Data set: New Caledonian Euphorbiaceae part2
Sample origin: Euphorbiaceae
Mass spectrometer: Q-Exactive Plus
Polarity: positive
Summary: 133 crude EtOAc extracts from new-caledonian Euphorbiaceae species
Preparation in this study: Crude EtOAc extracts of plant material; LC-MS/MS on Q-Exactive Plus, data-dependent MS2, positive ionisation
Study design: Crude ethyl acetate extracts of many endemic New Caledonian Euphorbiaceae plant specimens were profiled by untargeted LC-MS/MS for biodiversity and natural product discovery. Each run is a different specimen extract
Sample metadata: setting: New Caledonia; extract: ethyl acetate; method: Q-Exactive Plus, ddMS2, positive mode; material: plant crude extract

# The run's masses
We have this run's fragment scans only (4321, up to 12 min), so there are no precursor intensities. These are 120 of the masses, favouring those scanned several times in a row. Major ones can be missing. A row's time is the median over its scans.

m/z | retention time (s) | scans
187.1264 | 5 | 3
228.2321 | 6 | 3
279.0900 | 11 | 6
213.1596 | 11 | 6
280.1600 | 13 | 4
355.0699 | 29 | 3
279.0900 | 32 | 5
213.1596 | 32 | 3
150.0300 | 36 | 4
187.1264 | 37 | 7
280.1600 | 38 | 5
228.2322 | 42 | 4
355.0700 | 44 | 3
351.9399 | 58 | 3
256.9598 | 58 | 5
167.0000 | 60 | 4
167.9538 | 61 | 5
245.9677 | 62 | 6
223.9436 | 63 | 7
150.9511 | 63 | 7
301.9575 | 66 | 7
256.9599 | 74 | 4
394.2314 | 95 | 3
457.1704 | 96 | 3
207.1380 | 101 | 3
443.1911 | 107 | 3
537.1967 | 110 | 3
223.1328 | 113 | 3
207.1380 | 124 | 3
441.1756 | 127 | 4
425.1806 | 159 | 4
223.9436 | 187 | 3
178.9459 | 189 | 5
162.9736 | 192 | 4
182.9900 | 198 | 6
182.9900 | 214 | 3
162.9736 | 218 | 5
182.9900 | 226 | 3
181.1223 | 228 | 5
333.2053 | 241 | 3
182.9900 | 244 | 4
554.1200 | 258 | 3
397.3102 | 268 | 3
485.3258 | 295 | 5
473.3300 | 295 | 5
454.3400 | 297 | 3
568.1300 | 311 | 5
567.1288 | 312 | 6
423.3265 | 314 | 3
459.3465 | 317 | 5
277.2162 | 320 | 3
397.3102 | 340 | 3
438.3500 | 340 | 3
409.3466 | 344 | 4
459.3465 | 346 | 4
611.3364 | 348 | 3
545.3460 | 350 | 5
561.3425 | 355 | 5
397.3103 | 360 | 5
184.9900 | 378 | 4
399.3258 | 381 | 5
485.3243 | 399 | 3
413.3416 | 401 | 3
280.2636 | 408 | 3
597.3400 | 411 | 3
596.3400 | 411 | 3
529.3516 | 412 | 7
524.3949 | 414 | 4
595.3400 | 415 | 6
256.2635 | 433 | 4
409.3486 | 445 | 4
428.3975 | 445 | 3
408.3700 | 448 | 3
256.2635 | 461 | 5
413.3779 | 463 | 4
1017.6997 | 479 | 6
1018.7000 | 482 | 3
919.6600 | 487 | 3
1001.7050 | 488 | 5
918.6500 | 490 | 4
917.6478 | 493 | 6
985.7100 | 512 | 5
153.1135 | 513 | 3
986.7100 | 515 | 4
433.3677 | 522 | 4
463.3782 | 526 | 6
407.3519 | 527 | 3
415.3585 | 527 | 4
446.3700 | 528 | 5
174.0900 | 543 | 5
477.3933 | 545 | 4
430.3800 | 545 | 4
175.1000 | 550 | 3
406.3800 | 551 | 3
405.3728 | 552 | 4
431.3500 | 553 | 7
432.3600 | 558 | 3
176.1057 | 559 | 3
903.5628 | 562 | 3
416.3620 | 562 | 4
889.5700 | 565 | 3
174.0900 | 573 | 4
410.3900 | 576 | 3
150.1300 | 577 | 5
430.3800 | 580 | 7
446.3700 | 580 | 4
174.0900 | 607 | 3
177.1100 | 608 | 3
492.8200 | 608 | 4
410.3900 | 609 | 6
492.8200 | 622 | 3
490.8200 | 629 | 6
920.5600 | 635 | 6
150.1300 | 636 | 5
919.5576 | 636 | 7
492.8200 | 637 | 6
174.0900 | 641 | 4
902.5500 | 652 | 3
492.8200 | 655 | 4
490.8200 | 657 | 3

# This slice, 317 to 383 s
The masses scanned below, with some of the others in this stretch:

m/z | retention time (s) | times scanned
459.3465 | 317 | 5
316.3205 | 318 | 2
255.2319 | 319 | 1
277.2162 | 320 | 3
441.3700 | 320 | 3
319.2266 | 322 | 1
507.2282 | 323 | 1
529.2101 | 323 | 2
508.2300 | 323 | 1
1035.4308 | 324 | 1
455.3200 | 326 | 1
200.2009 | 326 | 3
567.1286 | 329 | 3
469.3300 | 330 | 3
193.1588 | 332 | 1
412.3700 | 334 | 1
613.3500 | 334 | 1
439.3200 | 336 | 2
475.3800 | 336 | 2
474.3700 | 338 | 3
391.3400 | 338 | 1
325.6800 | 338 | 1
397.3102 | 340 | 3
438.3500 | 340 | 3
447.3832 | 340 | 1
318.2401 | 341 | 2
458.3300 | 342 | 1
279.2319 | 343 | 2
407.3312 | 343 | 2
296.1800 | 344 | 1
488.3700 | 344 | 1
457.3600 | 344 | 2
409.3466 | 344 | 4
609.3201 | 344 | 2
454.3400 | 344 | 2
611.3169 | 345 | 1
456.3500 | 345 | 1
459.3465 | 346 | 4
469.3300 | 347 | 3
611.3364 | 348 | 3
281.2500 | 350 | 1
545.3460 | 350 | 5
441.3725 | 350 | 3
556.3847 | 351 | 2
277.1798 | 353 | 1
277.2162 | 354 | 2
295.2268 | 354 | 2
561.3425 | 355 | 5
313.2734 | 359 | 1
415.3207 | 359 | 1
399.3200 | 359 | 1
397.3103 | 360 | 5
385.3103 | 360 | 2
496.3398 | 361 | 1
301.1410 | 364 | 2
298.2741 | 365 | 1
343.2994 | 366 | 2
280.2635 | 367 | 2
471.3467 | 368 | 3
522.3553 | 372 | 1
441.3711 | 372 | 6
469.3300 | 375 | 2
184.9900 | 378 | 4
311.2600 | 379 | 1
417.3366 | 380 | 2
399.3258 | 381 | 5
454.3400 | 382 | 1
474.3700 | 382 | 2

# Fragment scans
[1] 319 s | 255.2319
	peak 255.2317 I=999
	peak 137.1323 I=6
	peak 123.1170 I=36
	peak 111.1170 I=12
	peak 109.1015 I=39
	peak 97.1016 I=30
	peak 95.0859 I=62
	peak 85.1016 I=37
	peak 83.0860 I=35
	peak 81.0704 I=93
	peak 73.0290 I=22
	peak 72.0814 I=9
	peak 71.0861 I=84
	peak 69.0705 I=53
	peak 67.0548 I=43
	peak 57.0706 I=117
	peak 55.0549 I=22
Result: Peaks explained: 81.0704 C6H9+, 71.0861 C5H11+, 57.0706 C4H9+. C16H30O2, [M+H]+: FA 16:1 or an isomer (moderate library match).

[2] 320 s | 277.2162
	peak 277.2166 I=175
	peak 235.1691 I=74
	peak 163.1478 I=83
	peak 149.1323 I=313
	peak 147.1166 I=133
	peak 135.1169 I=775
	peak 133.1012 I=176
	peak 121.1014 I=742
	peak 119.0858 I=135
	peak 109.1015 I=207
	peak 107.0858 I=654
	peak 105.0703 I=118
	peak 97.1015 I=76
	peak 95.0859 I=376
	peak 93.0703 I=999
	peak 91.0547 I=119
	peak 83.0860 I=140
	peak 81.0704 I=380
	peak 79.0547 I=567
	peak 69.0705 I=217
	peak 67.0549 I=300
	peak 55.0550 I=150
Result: Fragments: 107.0858 C8H11+, 93.0703 C7H9+. C18H30O3, seen as [M+H-H2O]+: FA 18:3;O. Class: fatty acid.

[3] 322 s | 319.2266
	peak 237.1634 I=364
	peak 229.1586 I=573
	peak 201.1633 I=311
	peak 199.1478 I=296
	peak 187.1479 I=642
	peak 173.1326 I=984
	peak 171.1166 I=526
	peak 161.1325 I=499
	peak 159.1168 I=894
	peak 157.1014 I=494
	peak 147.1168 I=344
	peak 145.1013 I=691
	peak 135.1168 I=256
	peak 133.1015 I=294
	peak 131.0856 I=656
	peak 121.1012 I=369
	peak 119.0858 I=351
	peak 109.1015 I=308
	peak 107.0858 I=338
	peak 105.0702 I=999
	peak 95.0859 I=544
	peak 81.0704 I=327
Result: Fragments: 173.1326 C13H17+, 159.1168 C12H15+, 145.1013 C11H13+, 105.0702 C8H9+. [M+H]+ of C20H30O3; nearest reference CC1=CC(=O)C(=O)C(C)CC(CO)C(C)CC2C=C(C)C2CC1, or a close isomer. Alternative with the same formula: 7-hydroxy-10-(hydroxymethyl)-4,8,11,15-tetramethylbicyclo[11.2.0]pentadeca-4,8,14-trien-6-one (CC1=CC(=O)C(O)C(C)=CC(CO)C(C)CC2C=C(C)C2CC1).

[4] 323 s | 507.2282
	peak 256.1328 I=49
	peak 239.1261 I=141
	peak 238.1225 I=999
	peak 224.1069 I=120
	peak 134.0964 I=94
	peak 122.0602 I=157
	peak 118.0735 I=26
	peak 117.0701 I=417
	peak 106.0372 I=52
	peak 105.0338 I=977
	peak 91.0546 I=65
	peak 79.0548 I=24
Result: Diagnostic: 105.0338 benzoyl. Neutral formula C32H30N2O4 ([M+H]+); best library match Asperphenamate, SMILES O=C(NC(COC(=O)C(Cc1ccccc1)NC(=O)c1ccccc1)Cc1ccccc1)c1ccccc1.

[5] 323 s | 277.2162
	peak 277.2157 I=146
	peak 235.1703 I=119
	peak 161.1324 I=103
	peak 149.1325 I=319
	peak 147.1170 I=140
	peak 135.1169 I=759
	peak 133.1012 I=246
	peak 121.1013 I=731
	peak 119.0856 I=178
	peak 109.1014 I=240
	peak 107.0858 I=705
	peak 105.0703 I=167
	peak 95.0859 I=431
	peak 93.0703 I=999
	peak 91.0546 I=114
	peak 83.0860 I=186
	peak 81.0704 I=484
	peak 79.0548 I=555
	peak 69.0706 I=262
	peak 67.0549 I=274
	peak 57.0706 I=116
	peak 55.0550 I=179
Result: Assigned ions: 107.0858 C8H11+, 93.0703 C7H9+, 81.0704 C6H9+, 79.0548 C6H7+. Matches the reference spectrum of FA 18:3;O: C18H30O3, ion [M+H-H2O]+. Only the carbons, unsaturation and extra oxygens of the chain are known. Compound class: fatty acid.

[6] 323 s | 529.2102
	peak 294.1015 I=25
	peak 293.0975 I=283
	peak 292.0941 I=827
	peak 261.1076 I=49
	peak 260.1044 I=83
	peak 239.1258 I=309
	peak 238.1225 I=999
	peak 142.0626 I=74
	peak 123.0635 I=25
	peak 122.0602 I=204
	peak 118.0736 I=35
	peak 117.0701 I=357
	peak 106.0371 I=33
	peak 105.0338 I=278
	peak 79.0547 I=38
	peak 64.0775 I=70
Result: Elutes with scan 4, and together they fit one molecule, C32H30N2O4, as [M+H]+ there and [M+Na]+ here. Fragments: 292.0941 C16H15NNaO3+, 260.1044 C16H15NNaO+, 238.1225 C16H16NO+, 122.0602 C7H8NO+, 117.0701 C9H9+, 105.0338 C7H5O+. Formula C32H30N2O4, ion [M+Na]+. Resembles Asperphenamate (O=C(NC(COC(=O)C(Cc1ccccc1)NC(=O)c1ccccc1)Cc1ccccc1)c1ccccc1) but not peak for peak; possibly an isomer.

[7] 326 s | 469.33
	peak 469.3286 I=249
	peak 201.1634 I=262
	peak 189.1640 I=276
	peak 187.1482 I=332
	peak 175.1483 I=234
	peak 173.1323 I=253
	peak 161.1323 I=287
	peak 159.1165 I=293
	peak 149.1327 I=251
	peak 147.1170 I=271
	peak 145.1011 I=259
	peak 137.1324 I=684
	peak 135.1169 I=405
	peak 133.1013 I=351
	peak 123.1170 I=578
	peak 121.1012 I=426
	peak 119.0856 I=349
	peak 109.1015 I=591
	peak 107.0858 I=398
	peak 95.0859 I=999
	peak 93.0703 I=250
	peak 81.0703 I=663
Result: Peaks explained: 109.1015 C8H13+, 95.0859 C7H11+, 81.0703 C6H9+. [M+H]+ of C30H44O4; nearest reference CC1(C(=O)O)CCC2(C)CCC3(C)C(=C2C1)CC(=O)C1C2(C)CCC(=O)C(C)(C)C2CCC13C, or a close isomer.

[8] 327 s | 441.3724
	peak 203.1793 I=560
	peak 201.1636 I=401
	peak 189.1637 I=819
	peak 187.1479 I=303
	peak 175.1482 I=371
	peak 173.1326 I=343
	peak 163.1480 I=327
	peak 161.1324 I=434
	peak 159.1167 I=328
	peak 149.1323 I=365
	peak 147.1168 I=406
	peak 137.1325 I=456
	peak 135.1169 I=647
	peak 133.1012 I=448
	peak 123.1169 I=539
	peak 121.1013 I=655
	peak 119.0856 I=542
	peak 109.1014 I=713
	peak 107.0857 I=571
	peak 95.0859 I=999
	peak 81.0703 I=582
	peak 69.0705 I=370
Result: Fragment formulas: 203.1793 C15H23+, 189.1637 C14H21+, 109.1014 C8H13+, 107.0857 C8H11+, 95.0859 C7H11+, 81.0703 C6H9+. 22-Hydoxy-2-hopen-1-one, C30H48O2, [M+H]+, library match (level 2). SMILES CC(C)(O)C1CCC2(C)C1CCC1(C)C2CCC2C3(C)C(=O)C=CC(C)(C)C3CCC21C The spectrum does not separate it from Soyaspongenol C (CC1(C)C=CC2(C)CCC3(C)C(=CCC4C5(C)CCC(O)C(C)(CO)C5CCC43C)C2C1).

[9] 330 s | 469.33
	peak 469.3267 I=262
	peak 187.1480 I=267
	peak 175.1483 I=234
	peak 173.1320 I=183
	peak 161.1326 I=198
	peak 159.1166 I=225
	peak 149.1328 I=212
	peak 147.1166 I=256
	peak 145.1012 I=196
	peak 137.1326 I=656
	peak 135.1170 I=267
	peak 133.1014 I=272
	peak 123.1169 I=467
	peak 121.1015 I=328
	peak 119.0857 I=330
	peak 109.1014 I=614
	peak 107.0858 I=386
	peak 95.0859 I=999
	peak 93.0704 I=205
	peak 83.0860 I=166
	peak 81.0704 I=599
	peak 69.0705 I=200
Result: Fragment formulas: 187.1480 C14H19+, 119.0857 C9H11+, 109.1014 C8H13+, 107.0858 C8H11+, 95.0859 C7H11+, 81.0704 C6H9+. C30H44O4, [M+H]+: CC1(C(=O)O)CCC2(C)CCC3(C)C(=C2C1)CC(=O)C1C2(C)CCC(=O)C(C)(C)C2CCC13C or an isomer (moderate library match).

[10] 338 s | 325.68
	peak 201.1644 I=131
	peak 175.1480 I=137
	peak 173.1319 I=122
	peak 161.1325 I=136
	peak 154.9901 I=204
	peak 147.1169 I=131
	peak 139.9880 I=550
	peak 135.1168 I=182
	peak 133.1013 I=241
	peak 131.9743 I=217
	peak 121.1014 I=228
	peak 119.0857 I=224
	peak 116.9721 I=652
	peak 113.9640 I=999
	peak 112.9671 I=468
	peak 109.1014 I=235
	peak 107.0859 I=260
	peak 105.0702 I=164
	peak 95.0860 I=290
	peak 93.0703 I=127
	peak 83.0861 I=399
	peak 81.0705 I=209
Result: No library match. No confident formula. By mass alone: 119.0857 C9H11+, 109.1014 C8H13+, 107.0859 C8H11+, 95.0860 C7H11+, 83.0861 C6H11+.

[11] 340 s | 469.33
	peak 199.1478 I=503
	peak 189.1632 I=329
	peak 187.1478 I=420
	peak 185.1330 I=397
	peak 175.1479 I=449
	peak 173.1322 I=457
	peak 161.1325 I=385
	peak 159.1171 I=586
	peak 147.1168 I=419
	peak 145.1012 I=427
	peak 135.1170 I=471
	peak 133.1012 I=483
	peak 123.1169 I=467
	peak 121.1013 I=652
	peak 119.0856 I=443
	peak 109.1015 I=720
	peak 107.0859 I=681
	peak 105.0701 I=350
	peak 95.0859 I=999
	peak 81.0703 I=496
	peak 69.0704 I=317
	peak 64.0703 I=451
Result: Peaks explained: 109.1015 C8H13+, 95.0859 C7H11+. C30H44O4, [M+H]+: CC1(C(=O)O)CCC2(C)CCC3(C)C(=C2C1)CC(=O)C1C2(C)CCC(=O)C(C)(C)C2CCC13C or an isomer (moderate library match).

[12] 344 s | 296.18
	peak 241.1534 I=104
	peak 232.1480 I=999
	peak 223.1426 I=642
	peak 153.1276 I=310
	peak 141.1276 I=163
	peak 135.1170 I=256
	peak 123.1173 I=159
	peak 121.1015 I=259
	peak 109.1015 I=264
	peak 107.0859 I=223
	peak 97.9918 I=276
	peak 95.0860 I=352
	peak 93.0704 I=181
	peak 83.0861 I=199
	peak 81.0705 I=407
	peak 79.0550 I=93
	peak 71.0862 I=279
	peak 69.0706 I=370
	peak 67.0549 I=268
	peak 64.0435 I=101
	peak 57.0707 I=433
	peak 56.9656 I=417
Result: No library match. No confident formula. By mass alone: 153.1276 C10H17O+, 95.0860 C7H11+, 81.0705 C6H9+, 71.0862 C5H11+, 69.0706 C5H9+.

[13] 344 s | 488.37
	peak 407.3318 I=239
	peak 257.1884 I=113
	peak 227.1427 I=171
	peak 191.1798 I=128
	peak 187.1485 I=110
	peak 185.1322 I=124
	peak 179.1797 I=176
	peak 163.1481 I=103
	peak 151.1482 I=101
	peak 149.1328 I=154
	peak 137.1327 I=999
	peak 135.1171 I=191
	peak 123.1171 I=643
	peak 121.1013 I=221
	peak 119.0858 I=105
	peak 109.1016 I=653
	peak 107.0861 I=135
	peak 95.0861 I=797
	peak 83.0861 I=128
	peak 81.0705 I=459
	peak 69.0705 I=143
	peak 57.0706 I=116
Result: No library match. No confident formula. By mass alone: 149.1328 C11H17+, 137.1327 C10H17+, 109.1016 C8H13+, 95.0861 C7H11+, 81.0705 C6H9+.

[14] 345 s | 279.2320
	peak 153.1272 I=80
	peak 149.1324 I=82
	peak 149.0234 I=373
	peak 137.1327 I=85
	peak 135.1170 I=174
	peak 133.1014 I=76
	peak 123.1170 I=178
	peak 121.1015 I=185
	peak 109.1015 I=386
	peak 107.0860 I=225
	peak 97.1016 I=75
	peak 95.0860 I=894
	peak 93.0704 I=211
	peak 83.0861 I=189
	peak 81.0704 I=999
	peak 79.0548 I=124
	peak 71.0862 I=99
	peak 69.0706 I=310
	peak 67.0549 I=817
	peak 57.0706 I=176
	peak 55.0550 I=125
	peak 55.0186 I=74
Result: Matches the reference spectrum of FA 18:2;O: C18H32O3, ion [M+H-H2O]+.

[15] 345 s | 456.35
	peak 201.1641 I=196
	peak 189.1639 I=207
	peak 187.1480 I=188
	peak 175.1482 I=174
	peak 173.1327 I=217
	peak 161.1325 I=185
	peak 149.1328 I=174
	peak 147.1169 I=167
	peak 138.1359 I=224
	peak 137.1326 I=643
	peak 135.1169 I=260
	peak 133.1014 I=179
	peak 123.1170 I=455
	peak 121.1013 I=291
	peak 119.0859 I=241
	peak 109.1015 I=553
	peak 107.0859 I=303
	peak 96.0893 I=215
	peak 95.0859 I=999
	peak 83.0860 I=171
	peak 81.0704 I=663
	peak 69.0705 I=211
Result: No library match. No confident formula. By mass alone: 137.1326 C10H17+, 109.1015 C8H13+, 107.0859 C8H11+, 95.0859 C7H11+, 81.0704 C6H9+.

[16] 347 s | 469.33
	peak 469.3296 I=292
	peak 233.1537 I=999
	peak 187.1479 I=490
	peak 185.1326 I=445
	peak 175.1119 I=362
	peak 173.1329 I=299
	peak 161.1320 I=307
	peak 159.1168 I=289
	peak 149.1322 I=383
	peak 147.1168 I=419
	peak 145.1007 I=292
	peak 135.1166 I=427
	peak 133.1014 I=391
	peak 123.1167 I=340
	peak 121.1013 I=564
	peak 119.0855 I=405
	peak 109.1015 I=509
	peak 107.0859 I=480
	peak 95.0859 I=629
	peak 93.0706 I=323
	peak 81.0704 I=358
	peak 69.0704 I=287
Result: Fragments: 233.1537 C15H21O2+, 187.1479 C14H19+, 185.1326 C14H17+, 109.1015 C8H13+, 107.0859 C8H11+, 95.0859 C7H11+. Best formula C30H44O4 as [M+H]+; not identified further.

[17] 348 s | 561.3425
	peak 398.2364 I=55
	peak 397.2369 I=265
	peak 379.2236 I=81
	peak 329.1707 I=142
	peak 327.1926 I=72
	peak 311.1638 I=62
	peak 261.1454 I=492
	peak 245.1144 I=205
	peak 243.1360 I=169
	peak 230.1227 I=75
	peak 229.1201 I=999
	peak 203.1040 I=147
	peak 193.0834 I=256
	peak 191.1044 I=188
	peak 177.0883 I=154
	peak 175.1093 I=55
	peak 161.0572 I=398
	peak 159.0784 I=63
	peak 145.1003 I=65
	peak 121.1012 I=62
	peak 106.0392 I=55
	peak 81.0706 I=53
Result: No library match. No confident formula. By mass alone: 81.0706 C6H9+.

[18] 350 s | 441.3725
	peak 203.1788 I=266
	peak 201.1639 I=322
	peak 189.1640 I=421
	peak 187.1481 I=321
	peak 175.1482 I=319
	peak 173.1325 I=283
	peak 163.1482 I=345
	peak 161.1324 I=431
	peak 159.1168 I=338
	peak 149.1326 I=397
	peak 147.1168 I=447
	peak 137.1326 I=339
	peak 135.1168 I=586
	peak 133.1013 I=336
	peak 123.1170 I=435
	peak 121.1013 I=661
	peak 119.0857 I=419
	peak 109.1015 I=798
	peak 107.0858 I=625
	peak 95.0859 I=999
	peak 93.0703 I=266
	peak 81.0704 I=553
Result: Peaks explained: 109.1015 C8H13+, 107.0858 C8H11+, 95.0859 C7H11+, 81.0704 C6H9+. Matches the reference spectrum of 22-Hydoxy-2-hopen-1-one. Formula C30H48O2, ion [M+H]+, structure CC(C)(O)C1CCC2(C)C1CCC1(C)C2CCC2C3(C)C(=O)C=CC(C)(C)C3CCC21C. The spectrum does not separate it from Soyaspongenol C (CC1(C)C=CC2(C)CCC3(C)C(=CCC4C5(C)CCC(O)C(C)(CO)C5CCC43C)C2C1).

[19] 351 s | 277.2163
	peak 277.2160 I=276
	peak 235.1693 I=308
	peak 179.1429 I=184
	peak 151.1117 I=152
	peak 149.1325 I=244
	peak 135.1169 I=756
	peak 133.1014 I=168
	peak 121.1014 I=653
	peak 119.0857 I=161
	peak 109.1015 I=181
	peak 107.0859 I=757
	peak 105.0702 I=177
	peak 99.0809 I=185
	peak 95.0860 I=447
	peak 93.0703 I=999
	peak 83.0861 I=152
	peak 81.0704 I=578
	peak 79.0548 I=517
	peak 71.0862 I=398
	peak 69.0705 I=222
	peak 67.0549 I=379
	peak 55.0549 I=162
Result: Assigned product ions: 107.0859 C8H11+, 93.0703 C7H9+. Lipid FA 18:3;O (C18H30O3, [M+H-H2O]+), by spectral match. (fatty acid)

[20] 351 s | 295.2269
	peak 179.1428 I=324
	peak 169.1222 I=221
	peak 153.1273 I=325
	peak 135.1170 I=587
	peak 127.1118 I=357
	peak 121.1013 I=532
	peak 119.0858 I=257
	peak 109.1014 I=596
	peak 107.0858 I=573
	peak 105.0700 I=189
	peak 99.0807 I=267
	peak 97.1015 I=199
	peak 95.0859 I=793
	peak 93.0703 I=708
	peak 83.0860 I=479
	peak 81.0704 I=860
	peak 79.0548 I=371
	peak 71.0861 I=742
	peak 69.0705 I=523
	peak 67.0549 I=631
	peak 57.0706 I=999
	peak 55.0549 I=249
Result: Appears at about the same time as scan 19, and the two masses fit one molecule, C18H30O3, as [M+H-H2O]+ there and [M+H]+ here. Peaks explained: 95.0859 C7H11+, 81.0704 C6H9+, 71.0861 C5H11+, 57.0706 C4H9+. C18H30O3, seen as [M+H]+: FA 18:3;O. The places of the oxygens and of any double bond are not determined.

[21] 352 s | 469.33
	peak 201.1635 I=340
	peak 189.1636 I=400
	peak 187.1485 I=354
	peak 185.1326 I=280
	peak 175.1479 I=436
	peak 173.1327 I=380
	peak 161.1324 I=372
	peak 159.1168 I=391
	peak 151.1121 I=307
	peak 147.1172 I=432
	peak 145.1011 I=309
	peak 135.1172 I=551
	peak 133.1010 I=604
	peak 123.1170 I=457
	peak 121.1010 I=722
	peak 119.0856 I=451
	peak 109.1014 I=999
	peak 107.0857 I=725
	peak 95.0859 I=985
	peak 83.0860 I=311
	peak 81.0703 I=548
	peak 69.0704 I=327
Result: Assigned ions: 109.1014 C8H13+, 107.0857 C8H11+, 95.0859 C7H11+. Level 3: C30H44O4 | [M+H]+ | CC1(C(=O)O)CCC2(C)CCC3(C)C(=C2C1)CC(=O)C1C2(C)CCC(=O)C(C)(C)C2CCC13C or isomer

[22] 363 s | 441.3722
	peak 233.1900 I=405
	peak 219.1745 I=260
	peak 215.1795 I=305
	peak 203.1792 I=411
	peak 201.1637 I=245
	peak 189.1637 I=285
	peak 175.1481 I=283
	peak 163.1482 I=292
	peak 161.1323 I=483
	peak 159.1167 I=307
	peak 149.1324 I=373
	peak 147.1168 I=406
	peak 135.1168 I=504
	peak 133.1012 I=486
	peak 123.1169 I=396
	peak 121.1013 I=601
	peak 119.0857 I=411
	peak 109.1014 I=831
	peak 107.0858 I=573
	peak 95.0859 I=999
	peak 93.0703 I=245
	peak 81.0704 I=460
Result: Peaks explained: 161.1323 C12H17+, 109.1014 C8H13+, 107.0858 C8H11+, 95.0859 C7H11+. [M+H]+, C30H48O2, CC(C)(O)C1CCC2(C)C1CCC1(C)C2CCC2C3(C)C(=O)C=CC(C)(C)C3CCC21C, 22-Hydoxy-2-hopen-1-one [level 2] The spectrum does not separate it from Soyaspongenol C (CC1(C)C=CC2(C)CCC3(C)C(=CCC4C5(C)CCC(O)C(C)(CO)C5CCC43C)C2C1).

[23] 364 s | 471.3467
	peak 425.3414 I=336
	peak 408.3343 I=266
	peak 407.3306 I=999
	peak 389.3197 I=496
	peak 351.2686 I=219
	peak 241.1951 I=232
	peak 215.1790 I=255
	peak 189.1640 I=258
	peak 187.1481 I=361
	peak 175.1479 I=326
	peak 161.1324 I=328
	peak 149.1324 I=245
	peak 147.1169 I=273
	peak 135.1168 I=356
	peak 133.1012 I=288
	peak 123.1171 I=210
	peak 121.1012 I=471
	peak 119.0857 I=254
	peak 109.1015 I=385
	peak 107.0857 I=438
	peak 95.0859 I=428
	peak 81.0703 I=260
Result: Fragment formulas: 407.3306 C29H43O+, 389.3197 C29H41+, 187.1481 C14H19+, 109.1015 C8H13+, 107.0857 C8H11+, 95.0859 C7H11+. [M+H]+ of C30H46O4; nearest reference C=C(C)C1CCC2(C(=O)O)CCC3(C)C(CCC4C5(C)CCC(=O)C(C)(C)C5C(O)CC43C)C12, or a close isomer.

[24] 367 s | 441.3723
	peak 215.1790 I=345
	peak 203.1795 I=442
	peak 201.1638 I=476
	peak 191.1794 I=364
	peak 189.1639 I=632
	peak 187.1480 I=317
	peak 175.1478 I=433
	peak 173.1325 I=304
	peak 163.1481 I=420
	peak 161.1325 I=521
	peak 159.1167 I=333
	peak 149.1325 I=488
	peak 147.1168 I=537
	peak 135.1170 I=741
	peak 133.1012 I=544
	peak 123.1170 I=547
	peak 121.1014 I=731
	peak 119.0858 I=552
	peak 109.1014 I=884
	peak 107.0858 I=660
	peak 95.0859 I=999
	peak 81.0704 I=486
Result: Assigned ions: 189.1639 C14H21+, 109.1014 C8H13+, 107.0858 C8H11+, 95.0859 C7H11+. C30H48O2, seen as [M+H]+. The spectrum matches 22-Hydoxy-2-hopen-1-one, CC(C)(O)C1CCC2(C)C1CCC1(C)C2CCC2C3(C)C(=O)C=CC(C)(C)C3CCC21C (MSI level 2). Ambiguous: Soyaspongenol C (CC1(C)C=CC2(C)CCC3(C)C(=CCC4C5(C)CCC(O)C(C)(CO)C5CCC43C)C2C1) fits too.

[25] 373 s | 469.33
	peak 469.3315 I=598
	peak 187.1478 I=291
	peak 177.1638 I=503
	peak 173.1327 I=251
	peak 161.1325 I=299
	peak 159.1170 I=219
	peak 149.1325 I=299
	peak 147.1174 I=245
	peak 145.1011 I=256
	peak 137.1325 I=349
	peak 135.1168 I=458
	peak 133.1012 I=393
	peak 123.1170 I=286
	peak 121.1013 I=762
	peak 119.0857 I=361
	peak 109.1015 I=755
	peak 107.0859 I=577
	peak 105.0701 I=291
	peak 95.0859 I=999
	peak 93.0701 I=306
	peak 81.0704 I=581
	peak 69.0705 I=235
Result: Level 3: C30H44O4 | [M+H]+ | CC1(C(=O)O)CCC2(C)CCC3(C)C(=C2C1)CC(=O)C1C2(C)CCC(=O)C(C)(C)C2CCC13C or isomer

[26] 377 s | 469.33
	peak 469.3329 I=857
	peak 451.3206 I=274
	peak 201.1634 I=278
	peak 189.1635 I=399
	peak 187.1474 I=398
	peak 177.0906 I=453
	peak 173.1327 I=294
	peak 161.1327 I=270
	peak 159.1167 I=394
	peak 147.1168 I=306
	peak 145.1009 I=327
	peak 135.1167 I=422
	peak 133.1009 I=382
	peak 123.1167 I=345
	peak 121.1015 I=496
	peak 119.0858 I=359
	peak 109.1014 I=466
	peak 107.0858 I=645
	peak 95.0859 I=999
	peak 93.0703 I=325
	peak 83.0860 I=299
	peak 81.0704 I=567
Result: Assigned product ions: 189.1635 C14H21+, 187.1474 C14H19+, 109.1014 C8H13+, 107.0858 C8H11+, 95.0859 C7H11+, 81.0704 C6H9+. Level 3: C30H44O4 | [M+H]+ | C1(=O)CCC2(C)C(CCC3(C)C2C(=O)CC2=C4CC(C)(C(=O)O)CCC4(C)CCC23C)C1(C)C or isomer

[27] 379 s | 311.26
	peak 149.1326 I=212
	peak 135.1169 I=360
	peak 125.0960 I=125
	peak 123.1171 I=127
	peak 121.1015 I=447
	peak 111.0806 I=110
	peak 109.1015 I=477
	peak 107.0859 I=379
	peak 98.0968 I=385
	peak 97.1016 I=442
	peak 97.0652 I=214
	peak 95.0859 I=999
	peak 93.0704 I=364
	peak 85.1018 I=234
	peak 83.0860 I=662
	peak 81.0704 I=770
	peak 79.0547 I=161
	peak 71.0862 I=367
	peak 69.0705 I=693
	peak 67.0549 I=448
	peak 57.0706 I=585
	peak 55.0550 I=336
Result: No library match. No confident formula. By mass alone: 109.1015 C8H13+, 95.0859 C7H11+, 83.0860 C6H11+, 81.0704 C6H9+, 69.0705 C5H9+.

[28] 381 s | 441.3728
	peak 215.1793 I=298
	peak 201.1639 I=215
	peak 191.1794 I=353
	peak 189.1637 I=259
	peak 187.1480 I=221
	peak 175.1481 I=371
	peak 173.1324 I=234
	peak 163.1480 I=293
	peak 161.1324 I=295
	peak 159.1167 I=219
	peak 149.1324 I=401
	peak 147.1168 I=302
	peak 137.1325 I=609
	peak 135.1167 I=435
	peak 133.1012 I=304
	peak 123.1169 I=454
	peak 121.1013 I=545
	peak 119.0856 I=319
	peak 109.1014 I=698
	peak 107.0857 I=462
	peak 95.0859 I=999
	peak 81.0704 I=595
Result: Peaks explained: 137.1325 C10H17+, 109.1014 C8H13+, 95.0859 C7H11+. [M+H]+ of 22-Hydoxy-2-hopen-1-one (C30H48O2); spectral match. CC(C)(O)C1CCC2(C)C1CCC1(C)C2CCC2C3(C)C(=O)C=CC(C)(C)C3CCC21C

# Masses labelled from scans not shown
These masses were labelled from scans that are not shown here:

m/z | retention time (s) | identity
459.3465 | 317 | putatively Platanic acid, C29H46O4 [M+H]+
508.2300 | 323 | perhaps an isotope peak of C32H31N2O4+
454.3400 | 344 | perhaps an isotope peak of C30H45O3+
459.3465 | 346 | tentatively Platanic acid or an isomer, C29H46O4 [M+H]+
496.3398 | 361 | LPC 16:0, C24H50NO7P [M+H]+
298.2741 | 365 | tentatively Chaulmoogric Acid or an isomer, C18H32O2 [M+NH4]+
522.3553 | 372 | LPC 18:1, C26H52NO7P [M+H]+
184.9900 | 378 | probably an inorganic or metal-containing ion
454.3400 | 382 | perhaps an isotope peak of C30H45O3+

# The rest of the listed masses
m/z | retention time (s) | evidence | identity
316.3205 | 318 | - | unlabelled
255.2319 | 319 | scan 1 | tentatively FA 16:1 or an isomer, C16H30O2 [M+H]+
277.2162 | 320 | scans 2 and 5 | putatively FA 18:3;O, C18H30O3 [M+H-H2O]+
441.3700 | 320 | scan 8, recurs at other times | putatively 22-Hydoxy-2-hopen-1-one or an isomer, C30H48O2 [M+H]+ (perhaps background, or a peak's tail)
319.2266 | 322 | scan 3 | tentatively CC1=CC(=O)C(=O)C(C)CC(CO)C(C)CC2C=C(C)C2CC1 or an isomer, C20H30O3 [M+H]+
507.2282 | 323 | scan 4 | putatively Asperphenamate, C32H30N2O4 [M+H]+
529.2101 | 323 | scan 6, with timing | probably [M+Na]+ of the molecule that gives 507.2282 (putatively Asperphenamate)
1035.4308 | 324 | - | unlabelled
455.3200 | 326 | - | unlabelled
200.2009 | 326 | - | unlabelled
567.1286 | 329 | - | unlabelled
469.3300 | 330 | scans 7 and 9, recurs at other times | tentatively CC1(C(=O)O)CCC2(C)CCC3(C)C(=C2C1)CC(=O)C1C2(C)CCC(=O)C(C)(C)C2CCC13C or an isomer, C30H44O4 [M+H]+ (perhaps background, or a peak's tail)
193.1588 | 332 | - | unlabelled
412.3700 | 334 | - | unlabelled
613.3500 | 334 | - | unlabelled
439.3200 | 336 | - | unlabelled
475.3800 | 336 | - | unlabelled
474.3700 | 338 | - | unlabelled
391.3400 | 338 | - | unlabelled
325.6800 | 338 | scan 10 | unlabelled
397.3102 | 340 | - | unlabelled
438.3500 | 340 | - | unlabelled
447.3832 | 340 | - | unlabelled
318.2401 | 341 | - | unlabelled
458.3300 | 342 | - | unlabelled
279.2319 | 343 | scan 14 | putatively FA 18:2;O, C18H32O3 [M+H-H2O]+
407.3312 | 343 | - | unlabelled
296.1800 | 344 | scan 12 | unlabelled
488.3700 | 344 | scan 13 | unlabelled
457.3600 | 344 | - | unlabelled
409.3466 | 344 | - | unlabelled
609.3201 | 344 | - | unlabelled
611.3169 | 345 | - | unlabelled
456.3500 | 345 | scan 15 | unlabelled
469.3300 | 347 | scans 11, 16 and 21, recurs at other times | tentatively CC1(C(=O)O)CCC2(C)CCC3(C)C(=C2C1)CC(=O)C1C2(C)CCC(=O)C(C)(C)C2CCC13C or an isomer, C30H44O4 [M+H]+ (perhaps background, or a peak's tail)
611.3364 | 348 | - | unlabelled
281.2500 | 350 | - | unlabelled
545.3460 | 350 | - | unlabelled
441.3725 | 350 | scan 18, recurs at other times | putatively 22-Hydoxy-2-hopen-1-one or an isomer, C30H48O2 [M+H]+ (perhaps background, or a peak's tail)
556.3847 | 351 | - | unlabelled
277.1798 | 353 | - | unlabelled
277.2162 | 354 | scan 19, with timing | probably [M+H-H2O]+ of the molecule that gives 295.2268 (putatively FA 18:3;O)
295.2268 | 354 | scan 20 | putatively FA 18:3;O, C18H30O3 [M+H]+
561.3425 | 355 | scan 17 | unlabelled
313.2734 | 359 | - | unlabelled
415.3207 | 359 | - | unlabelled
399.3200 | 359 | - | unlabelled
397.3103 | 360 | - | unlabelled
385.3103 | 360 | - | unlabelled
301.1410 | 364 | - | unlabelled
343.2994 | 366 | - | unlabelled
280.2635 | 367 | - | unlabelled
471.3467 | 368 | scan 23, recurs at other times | tentatively C=C(C)C1CCC2(C(=O)O)CCC3(C)C(CCC4C5(C)CCC(=O)C(C)(C)C5C(O)CC43C)C12 or an isomer, C30H46O4 [M+H]+ (perhaps background, or a peak's tail)
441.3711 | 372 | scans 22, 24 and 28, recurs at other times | putatively 22-Hydoxy-2-hopen-1-one or an isomer, C30H48O2 [M+H]+ (perhaps background, or a peak's tail)
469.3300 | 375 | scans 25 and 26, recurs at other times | tentatively CC1(C(=O)O)CCC2(C)CCC3(C)C(=C2C1)CC(=O)C1C2(C)CCC(=O)C(C)(C)C2CCC13C or an isomer, C30H44O4 [M+H]+ (perhaps background, or a peak's tail)
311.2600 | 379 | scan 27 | unlabelled
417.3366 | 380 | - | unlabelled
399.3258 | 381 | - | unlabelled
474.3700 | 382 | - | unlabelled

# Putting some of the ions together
- At 323 s, 2 masses probably come from one molecule, putatively Asperphenamate (C32H30N2O4): 507.2282 [M+H]+ and 529.2101 [M+Na]+.
- At 354 s, 2 masses probably come from one molecule, putatively FA 18:3;O (C18H30O3): 295.2268 [M+H]+ and 277.2162 [M+H-H2O]+.